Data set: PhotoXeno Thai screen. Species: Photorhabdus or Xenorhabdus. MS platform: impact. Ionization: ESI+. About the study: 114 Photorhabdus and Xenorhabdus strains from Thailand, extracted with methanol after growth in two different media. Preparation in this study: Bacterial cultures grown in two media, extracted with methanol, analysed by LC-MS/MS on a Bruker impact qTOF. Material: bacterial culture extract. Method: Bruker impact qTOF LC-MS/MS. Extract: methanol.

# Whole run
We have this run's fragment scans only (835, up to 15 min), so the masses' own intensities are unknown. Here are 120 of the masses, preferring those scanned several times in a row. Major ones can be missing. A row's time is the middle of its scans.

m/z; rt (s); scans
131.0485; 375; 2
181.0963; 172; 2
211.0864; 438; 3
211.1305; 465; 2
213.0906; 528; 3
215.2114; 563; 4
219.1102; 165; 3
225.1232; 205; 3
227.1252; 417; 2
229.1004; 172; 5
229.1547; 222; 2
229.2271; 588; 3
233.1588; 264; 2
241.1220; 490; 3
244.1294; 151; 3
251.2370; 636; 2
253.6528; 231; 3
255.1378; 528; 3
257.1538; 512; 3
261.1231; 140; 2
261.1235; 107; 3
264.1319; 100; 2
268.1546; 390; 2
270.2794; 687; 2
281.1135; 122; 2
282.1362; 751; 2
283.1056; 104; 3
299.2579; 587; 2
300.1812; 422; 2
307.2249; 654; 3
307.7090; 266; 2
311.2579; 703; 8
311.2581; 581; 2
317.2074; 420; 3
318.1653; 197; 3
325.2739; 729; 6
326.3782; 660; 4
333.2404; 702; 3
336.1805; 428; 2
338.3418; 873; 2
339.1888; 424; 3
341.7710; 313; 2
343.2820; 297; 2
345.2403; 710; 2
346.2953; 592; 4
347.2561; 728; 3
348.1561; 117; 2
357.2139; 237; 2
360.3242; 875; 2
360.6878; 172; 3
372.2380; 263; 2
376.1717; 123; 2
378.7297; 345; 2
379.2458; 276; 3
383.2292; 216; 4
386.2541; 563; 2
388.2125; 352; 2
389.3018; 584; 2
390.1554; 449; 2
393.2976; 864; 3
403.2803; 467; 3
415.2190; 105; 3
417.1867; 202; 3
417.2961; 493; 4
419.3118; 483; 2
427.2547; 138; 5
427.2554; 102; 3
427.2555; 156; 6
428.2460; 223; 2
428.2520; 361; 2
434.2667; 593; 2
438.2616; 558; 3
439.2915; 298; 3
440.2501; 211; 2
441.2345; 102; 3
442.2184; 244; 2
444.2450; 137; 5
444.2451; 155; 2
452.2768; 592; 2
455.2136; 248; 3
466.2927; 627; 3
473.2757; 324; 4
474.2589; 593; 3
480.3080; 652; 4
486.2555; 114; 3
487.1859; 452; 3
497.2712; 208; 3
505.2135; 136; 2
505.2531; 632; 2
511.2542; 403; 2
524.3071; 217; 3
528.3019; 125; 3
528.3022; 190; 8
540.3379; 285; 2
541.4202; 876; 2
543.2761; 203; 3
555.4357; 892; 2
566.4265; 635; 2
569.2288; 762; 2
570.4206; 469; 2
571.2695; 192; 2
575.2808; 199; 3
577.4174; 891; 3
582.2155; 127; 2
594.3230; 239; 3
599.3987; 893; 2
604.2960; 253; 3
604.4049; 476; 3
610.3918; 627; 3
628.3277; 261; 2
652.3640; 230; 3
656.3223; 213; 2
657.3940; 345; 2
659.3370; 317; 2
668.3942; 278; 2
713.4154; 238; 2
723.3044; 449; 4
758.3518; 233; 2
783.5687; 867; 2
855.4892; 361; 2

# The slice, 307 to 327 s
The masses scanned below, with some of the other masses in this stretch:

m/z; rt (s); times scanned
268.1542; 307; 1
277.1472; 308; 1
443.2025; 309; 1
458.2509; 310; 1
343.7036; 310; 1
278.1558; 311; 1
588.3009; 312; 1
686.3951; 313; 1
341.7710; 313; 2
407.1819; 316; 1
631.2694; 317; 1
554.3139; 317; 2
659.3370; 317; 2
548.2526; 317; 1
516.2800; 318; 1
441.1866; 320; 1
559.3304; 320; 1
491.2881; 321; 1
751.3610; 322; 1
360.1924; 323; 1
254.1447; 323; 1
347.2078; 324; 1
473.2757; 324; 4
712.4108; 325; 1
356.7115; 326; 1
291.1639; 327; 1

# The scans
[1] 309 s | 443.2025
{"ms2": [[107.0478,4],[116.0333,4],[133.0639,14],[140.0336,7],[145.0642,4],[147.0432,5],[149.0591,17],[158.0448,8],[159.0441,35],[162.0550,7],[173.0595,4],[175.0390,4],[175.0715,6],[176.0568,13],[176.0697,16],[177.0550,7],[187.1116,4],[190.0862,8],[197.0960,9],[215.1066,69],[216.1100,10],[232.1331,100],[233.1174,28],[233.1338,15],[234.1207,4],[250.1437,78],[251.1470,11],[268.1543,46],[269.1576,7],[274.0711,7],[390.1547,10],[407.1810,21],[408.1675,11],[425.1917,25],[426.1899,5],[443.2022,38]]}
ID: Likely Amicoumacin B, CC(C)CC(NC(=O)C(O)C(O)C(N)CC(=O)O)C(O)Cc1cccc(O)c1C(=O)O (C20H30N2O9, [M+H]+). Likely class: Carboxylic acids and derivatives.
Peak assignments: 443.2022 precursor; 425.1917 C20H29N2O8+ (loss of H2O); 408.1675 C20H26NO8+ (loss of H2O + NH3); 407.1810 C20H27N2O7+ (loss of 2 H2O); 390.1547 C20H24NO7+ (loss of 2 H2O + NH3); 268.1543 C14H22NO4+; 250.1437 C14H20NO3+; 233.1174 C14H17O3+; 232.1331 C14H18NO2+; 215.1066 C14H15O2+; 197.0960 C14H13O+; 190.0862 C11H12NO2+; 177.0550 C10H9O3+; 176.0697 C10H10NO2+; 175.0715 C6H11N2O4+; 175.0390 C10H7O3+; 162.0550 C9H8NO2+; 159.0441 C10H7O2+; 158.0448 C6H8NO4+; 149.0591 C9H9O2+; 147.0432 C9H7O2+; 140.0336 C6H6NO3+; 133.0639 C9H9O+; 107.0478 C7H7O+
Candidates for C20H30N2O9 [M+H]+, with the chance of each: Amicoumacin B, CC(C)CC(NC(=O)C(O)C(O)C(N)CC(=O)O)C(O)Cc1cccc(O)c1C(=O)O 74%; none of these 26%

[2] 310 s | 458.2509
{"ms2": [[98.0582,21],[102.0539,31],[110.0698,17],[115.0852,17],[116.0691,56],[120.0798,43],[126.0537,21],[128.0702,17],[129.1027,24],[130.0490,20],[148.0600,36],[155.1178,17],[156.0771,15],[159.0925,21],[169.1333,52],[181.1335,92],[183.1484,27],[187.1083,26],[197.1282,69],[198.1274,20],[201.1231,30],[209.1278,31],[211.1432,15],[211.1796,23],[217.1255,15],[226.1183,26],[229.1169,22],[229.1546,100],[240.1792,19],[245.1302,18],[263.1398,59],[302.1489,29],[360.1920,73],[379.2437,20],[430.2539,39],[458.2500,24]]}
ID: Ion formula probably C22H32N7O4+. This scan alone may not settle the call.
Peak assignments: 458.2500 precursor; 430.2539 C21H32N7O3+ (loss of CO); 229.1546 C11H21N2O3+; 226.1183 C10H16N3O3+; 211.1796 C12H23N2O+; 211.1432 C11H19N2O2+; 209.1278 C11H17N2O2+; 201.1231 C9H17N2O3+; 197.1282 C10H17N2O2+; 187.1083 C8H15N2O3+; 183.1484 C10H19N2O+; 181.1335 C10H17N2O+; 169.1333 C9H17N2O+; 159.0925 C10H11N2+; 155.1178 C8H15N2O+; 130.0490 C5H8NO3+; 129.1027 C6H13N2O+; 128.0702 C6H10NO2+; 126.0537 C6H8NO2+; 115.0852 C5H11N2O+; 110.0698 C5H8N3+; 102.0539 C4H8NO2+

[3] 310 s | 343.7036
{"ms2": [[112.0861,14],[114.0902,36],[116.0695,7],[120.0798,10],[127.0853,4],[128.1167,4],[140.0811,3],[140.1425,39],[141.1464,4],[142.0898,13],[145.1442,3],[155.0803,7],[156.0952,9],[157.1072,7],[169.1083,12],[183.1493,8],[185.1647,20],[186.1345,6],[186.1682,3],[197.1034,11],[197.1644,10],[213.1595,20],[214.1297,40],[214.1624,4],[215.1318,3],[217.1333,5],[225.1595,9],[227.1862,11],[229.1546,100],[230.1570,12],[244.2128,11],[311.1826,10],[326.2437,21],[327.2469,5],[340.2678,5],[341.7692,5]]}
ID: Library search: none. Formula: undetermined. Fragments with one fitting formula: 140.1425 C9H18N+, 116.0695 C5H10NO2+.

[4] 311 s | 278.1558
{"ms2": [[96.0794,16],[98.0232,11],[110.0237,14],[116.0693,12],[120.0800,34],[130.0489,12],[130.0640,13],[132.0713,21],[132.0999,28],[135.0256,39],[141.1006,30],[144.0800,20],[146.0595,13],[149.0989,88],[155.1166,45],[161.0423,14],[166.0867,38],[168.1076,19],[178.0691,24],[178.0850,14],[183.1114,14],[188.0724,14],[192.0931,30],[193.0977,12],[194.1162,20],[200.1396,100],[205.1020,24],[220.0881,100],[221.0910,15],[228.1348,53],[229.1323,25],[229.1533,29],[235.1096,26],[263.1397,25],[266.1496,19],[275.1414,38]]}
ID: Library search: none. Formula: undetermined. Precursor loses C6H10O4 to 132.0999. Fragments with one fitting formula: 116.0693 C5H10NO2+.

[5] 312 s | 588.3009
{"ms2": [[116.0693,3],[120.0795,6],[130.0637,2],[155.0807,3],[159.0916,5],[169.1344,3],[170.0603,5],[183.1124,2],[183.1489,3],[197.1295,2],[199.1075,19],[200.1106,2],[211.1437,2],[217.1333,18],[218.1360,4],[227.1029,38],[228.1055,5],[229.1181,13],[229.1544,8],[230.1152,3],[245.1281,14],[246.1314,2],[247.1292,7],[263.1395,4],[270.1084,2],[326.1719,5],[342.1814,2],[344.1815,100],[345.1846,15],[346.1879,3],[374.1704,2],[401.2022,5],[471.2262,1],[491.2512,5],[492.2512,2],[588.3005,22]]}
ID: C29H42N5O8+; most likely C29H41N5O8 as [M+H]+. No structure assigned.
Peak assignments: 588.3005 precursor; 491.2512 C24H35N4O7+ (loss of C5H7NO); 245.1281 C14H17N2O2+; 229.1544 C11H21N2O3+; 229.1181 C10H17N2O4+; 217.1333 C13H17N2O+; 199.1075 C9H15N2O3+; 170.0603 C11H8NO+; 159.0916 C10H11N2+
Candidates for C29H41N5O8 [M+H]+, with the chance of each: CC(C)C(NC(=O)C(CCC(=O)O)NC(=O)C1CCCN1C(=O)C(Cc1ccccc1)NC(=O)C1CCCN1)C(=O)O (in silico) 18%; CC(C)C(NC(=O)C(CCC(=O)O)NC(=O)C1CCCN1C(=O)C1CCCN1C(=O)C(N)Cc1ccccc1)C(=O)O (in silico) 3%; none of these 79%

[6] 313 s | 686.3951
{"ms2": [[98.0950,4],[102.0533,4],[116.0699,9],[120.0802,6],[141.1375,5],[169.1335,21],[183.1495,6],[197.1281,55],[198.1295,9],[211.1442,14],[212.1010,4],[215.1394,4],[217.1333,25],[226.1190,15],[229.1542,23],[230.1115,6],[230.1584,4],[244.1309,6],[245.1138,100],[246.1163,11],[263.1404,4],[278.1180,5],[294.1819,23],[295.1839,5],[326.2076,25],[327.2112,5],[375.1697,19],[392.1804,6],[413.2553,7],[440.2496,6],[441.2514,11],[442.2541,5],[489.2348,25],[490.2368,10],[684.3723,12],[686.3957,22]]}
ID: [M+H]+ of C33H51N9O7; a weak lead is CCC(C)C(NC(=O)C1CCCN1C(=O)C(Cc1ccccc1)NC(=O)C1CCCN1C(=O)CNC(=O)C(N)CCCNC(=N)N)C(=O)O or something close to it. Likely class: Polypeptides. This scan alone may not settle the call.
Peak assignments: 686.3957 precursor; 489.2348 C24H33N4O7+; 229.1542 C11H21N2O3+; 217.1333 C13H17N2O+; 211.1442 C11H19N2O2+; 197.1281 C10H17N2O2+; 183.1495 C10H19N2O+; 169.1335 C9H17N2O+; 141.1375 C8H17N2+; 116.0699 C5H10NO2+; 98.0950 C6H12N+

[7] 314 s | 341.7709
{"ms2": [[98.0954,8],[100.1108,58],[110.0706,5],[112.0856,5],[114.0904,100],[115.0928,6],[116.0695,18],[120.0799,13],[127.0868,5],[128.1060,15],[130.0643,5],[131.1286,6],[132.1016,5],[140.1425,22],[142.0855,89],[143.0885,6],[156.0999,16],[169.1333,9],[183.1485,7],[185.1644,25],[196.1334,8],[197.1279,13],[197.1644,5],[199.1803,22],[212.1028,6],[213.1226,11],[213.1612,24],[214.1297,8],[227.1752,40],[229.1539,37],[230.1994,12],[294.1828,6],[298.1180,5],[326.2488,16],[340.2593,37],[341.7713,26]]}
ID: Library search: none. Formula: undetermined. Fragments with one fitting formula: 140.1425 C9H18N+, 131.1286 C5H15N4+, 116.0695 C5H10NO2+, 100.1108 C6H14N+, 98.0954 C6H12N+.

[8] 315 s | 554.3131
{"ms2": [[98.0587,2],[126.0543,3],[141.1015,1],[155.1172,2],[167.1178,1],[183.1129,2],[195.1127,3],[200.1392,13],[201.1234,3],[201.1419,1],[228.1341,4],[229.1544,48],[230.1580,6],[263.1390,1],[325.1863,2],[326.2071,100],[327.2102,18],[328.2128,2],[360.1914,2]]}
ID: C26H44N5O8+; most likely C26H43N5O8 as [M+H]+. No structure assigned.
Peak assignments: 229.1544 C11H21N2O3+; 228.1341 C10H18N3O3+; 200.1392 C9H18N3O2+
Candidates for C26H43N5O8 [M+H]+, with the chance of each: CCC(C)C(NC(=O)C1CCCN1C(=O)C1CCCN1C(=O)C(NC(=O)C(N)CC(=O)O)C(C)CC)C(=O)O (in silico) 8%; CCC(C)C(NC(=O)C(N)CC(=O)O)C(=O)N1CCCC1C(=O)N1CCCC1C(=O)NC(CC(C)C)C(=O)O (in silico) 3%; none of these 89%

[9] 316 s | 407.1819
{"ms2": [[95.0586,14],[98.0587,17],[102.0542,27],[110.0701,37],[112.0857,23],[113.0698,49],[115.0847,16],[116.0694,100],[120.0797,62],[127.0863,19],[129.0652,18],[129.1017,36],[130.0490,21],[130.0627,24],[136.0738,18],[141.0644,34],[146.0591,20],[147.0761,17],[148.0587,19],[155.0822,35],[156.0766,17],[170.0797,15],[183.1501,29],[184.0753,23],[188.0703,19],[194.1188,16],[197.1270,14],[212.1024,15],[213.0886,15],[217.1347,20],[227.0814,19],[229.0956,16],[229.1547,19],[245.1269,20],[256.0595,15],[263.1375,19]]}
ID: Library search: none. Formula: undetermined. Precursor loses C6H10O5 to 245.1269. Fragments with one fitting formula: 116.0694 C5H10NO2+, 115.0847 C5H11N2O+, 102.0542 C4H8NO2+.

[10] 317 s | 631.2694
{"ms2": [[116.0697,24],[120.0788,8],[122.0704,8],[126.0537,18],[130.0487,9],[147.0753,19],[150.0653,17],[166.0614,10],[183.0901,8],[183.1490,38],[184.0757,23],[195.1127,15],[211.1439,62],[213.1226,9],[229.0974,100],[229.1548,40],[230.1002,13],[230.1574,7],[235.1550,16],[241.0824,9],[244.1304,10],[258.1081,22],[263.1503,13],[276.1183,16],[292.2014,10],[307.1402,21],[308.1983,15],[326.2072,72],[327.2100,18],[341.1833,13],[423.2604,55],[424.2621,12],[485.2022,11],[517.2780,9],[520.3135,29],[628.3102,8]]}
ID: Ion formula probably C31H44NaO12+. This spectrum alone may not be enough to confirm it.
Peak assignments: 341.1833 C23H26NaO+; 307.1402 C13H23O8+; 263.1503 C12H23O6+; 235.1550 C11H23O5+; 213.1226 C13H18NaO+; 147.0753 C8H12NaO+

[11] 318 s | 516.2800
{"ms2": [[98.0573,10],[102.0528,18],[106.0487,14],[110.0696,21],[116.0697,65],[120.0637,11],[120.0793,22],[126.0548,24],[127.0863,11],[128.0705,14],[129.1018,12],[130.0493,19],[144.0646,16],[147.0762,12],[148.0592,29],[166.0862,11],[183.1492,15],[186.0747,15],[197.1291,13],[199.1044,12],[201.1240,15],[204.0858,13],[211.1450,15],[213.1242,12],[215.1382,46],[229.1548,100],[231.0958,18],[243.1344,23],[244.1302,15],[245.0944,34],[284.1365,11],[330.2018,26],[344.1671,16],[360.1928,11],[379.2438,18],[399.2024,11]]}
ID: Ion formula probably C26H38N5O6+.
Peak assignments: 399.2024 C21H27N4O4+; 245.0944 C18H13O+; 231.0958 C9H15N2O5+; 215.1382 C10H19N2O3+; 183.1492 C10H19N2O+; 166.0862 C9H12NO2+; 147.0762 C5H11N2O3+; 144.0646 C6H10NO3+; 130.0493 C5H8NO3+; 129.1018 C6H13N2O+; 128.0705 C6H10NO2+; 127.0863 C6H11N2O+; 126.0548 C6H8NO2+; 120.0637 C4H10NO3+; 116.0697 C5H10NO2+; 110.0696 C5H8N3+; 106.0487 C3H8NO3+

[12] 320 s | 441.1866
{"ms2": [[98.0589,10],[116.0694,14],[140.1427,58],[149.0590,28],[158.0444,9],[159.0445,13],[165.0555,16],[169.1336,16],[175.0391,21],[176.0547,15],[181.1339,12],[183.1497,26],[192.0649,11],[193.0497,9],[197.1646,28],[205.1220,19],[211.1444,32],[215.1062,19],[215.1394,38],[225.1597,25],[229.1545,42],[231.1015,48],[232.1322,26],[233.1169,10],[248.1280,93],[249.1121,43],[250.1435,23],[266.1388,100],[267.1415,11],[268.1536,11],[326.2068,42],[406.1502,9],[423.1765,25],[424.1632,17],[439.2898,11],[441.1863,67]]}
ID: Ion formula probably C17H33N2O9S+. This spectrum alone may not be enough to confirm it.
Peak assignments: 441.1863 precursor; 424.1632 C17H30NO9S+ (loss of NH3); 423.1765 C17H31N2O8S+ (loss of H2O); 406.1502 C17H28NO8S+ (loss of H2O + NH3); 232.1322 C14H18NO2+; 229.1545 C11H21N2O3+; 225.1597 C12H21N2O2+; 215.1062 C14H15O2+; 205.1220 C13H17O2+; 197.1646 C11H21N2O+; 192.0649 C10H10NO3+; 183.1497 C10H19N2O+; 181.1339 C10H17N2O+; 176.0547 C6H10NO5+; 175.0391 C10H7O3+; 169.1336 C9H17N2O+; 159.0445 C10H7O2+; 158.0444 C6H8NO4+; 149.0590 C9H9O2+; 140.1427 C9H18N+; 116.0694 C5H10NO2+; 98.0589 C5H8NO+

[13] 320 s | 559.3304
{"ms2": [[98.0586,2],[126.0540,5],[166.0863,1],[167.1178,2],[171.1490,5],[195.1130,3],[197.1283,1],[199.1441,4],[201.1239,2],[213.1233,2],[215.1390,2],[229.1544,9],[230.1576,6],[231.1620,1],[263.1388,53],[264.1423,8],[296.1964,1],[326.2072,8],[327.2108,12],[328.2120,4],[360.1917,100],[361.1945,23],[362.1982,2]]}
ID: [M+H]+ of C29H43N5O6; a weak lead is CC(C)C(N)C(=O)NC(C(=O)N1CCCC1C(=O)N1CCCC1C(=O)NC(Cc1ccccc1)C(=O)O)C(C)C or something close to it. What was isolated is the M+1 isotope of that ion.

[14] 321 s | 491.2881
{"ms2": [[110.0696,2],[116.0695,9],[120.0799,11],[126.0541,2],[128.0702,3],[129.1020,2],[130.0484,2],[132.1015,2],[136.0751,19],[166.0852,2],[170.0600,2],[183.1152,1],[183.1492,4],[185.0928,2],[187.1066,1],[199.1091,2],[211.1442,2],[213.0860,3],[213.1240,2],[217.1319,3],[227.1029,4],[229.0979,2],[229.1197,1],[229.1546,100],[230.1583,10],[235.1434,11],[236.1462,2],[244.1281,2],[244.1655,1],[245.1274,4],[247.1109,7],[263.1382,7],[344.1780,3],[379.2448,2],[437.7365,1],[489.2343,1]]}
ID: Ion formula C25H39N4O6+; adduct and structure open.
Peak assignments: 263.1382 C14H19N2O3+; 247.1109 C18H15O+; 245.1274 C14H17N2O2+; 235.1434 C13H19N2O2+; 229.1546 C11H21N2O3+; 183.1492 C10H19N2O+; 136.0751 C8H10NO+; 116.0695 C5H10NO2+

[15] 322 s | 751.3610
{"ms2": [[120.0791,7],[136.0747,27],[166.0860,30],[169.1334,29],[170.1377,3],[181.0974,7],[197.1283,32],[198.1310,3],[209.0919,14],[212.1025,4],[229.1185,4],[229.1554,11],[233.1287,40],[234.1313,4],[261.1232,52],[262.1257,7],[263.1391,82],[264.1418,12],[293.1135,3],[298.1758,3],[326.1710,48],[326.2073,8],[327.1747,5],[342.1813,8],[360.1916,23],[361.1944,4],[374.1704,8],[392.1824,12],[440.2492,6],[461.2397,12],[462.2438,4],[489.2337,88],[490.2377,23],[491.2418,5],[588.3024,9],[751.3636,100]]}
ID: [M+H]+ of C38H50N6O10; probably CC(C)C(NC(=O)C1CCCN1C(=O)C(N)Cc1ccc(O)cc1)C(=O)NC(CCC(=O)O)C(=O)N1CCCC1C(=O)NC(Cc1ccccc1)C(=O)O or a near isomer.
Peak assignments: 751.3636 precursor; 212.1025 C9H14N3O3+; 209.0919 C10H13N2O3+; 197.1283 C10H17N2O2+; 181.0974 C9H13N2O2+; 169.1334 C9H17N2O+; 166.0860 C9H12NO2+; 136.0747 C8H10NO+

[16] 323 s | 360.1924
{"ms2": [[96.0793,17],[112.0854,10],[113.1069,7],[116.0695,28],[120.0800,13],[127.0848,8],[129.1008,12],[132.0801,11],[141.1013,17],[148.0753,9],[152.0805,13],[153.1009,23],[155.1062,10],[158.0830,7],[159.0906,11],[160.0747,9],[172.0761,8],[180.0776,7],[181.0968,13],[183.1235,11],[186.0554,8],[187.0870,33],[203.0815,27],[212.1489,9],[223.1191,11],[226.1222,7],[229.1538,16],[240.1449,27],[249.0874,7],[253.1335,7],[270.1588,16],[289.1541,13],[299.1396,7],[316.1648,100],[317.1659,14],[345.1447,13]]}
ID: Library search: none. Formula candidates: C16H30N3O4S+ 0.09. Fragments with one fitting formula: 116.0695 C5H10NO2+, 113.1069 C6H13N2+.

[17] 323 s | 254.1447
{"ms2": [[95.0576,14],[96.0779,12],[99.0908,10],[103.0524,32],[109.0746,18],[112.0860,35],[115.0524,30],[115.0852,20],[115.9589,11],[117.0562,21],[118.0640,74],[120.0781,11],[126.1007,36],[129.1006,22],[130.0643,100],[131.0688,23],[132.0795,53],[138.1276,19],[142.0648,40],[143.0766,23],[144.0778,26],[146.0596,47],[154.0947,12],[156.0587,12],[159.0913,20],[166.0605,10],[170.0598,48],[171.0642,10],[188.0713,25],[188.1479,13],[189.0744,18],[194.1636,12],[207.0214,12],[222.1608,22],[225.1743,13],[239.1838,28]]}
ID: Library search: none. Formula candidates: C11H20N5S+ 0.27. Fragments with one fitting formula: 138.1276 C9H16N+, 115.0852 C5H11N2O+, 99.0908 C5H11N2+.

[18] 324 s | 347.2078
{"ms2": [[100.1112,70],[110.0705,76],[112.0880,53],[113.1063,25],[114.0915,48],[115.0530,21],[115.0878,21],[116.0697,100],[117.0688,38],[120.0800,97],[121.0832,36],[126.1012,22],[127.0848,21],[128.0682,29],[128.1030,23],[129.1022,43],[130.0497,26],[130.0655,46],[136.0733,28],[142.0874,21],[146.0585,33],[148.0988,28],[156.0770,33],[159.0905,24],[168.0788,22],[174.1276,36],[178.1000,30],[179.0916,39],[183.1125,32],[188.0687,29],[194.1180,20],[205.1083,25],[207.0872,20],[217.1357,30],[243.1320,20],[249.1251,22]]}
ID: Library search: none. Formula: undetermined. Fragments with one fitting formula: 116.0697 C5H10NO2+, 115.0878 C5H11N2O+, 113.1063 C6H13N2+, 100.1112 C6H14N+.

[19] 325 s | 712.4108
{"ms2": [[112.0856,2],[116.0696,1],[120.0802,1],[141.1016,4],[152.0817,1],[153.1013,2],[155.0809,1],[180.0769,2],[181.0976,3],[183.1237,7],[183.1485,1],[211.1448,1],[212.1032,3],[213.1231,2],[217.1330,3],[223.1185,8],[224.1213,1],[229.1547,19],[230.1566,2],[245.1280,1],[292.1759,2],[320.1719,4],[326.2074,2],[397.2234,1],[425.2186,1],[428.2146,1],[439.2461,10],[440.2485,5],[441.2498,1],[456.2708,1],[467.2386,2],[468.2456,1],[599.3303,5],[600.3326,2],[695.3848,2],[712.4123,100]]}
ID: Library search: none. Formula candidates: C39H58N3O9+ 0.14. Fragments with one fitting formula: 116.0696 C5H10NO2+.

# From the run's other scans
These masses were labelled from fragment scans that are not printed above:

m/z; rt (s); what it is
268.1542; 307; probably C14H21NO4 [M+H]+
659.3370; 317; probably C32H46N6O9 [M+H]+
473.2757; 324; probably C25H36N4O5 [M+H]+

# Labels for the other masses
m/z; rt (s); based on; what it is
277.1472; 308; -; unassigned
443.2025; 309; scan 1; likely Amicoumacin B, C20H30N2O9 [M+H]+
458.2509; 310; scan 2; tentatively C22H32N7O4+
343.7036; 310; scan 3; unassigned
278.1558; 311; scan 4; unassigned
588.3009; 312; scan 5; probably C29H41N5O8 [M+H]+
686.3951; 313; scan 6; tentatively CCC(C)C(NC(=O)C1CCCN1C(=O)C(Cc1ccccc1)NC(=O)C1CCCN1C(=O)CNC(=O)C(N)CCCNC(=N)N)C(=O)O or an isomer, C33H51N9O7 [M+H]+
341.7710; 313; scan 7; unassigned
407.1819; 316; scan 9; unassigned
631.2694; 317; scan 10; tentatively C31H44NaO12+
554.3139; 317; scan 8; probably C26H43N5O8 [M+H]+
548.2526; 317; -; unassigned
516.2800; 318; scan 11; tentatively C26H38N5O6+
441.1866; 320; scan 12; tentatively C17H33N2O9S+
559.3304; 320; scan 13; perhaps an isotope peak of C29H44N5O6+
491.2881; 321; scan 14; C25H39N4O6+
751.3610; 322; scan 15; likely CC(C)C(NC(=O)C1CCCN1C(=O)C(N)Cc1ccc(O)cc1)C(=O)NC(CCC(=O)O)C(=O)N1CCCC1C(=O)NC(Cc1ccccc1)C(=O)O or an isomer, C38H50N6O10 [M+H]+
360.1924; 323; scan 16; unassigned
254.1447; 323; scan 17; unassigned
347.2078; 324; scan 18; unassigned
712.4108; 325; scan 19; unassigned
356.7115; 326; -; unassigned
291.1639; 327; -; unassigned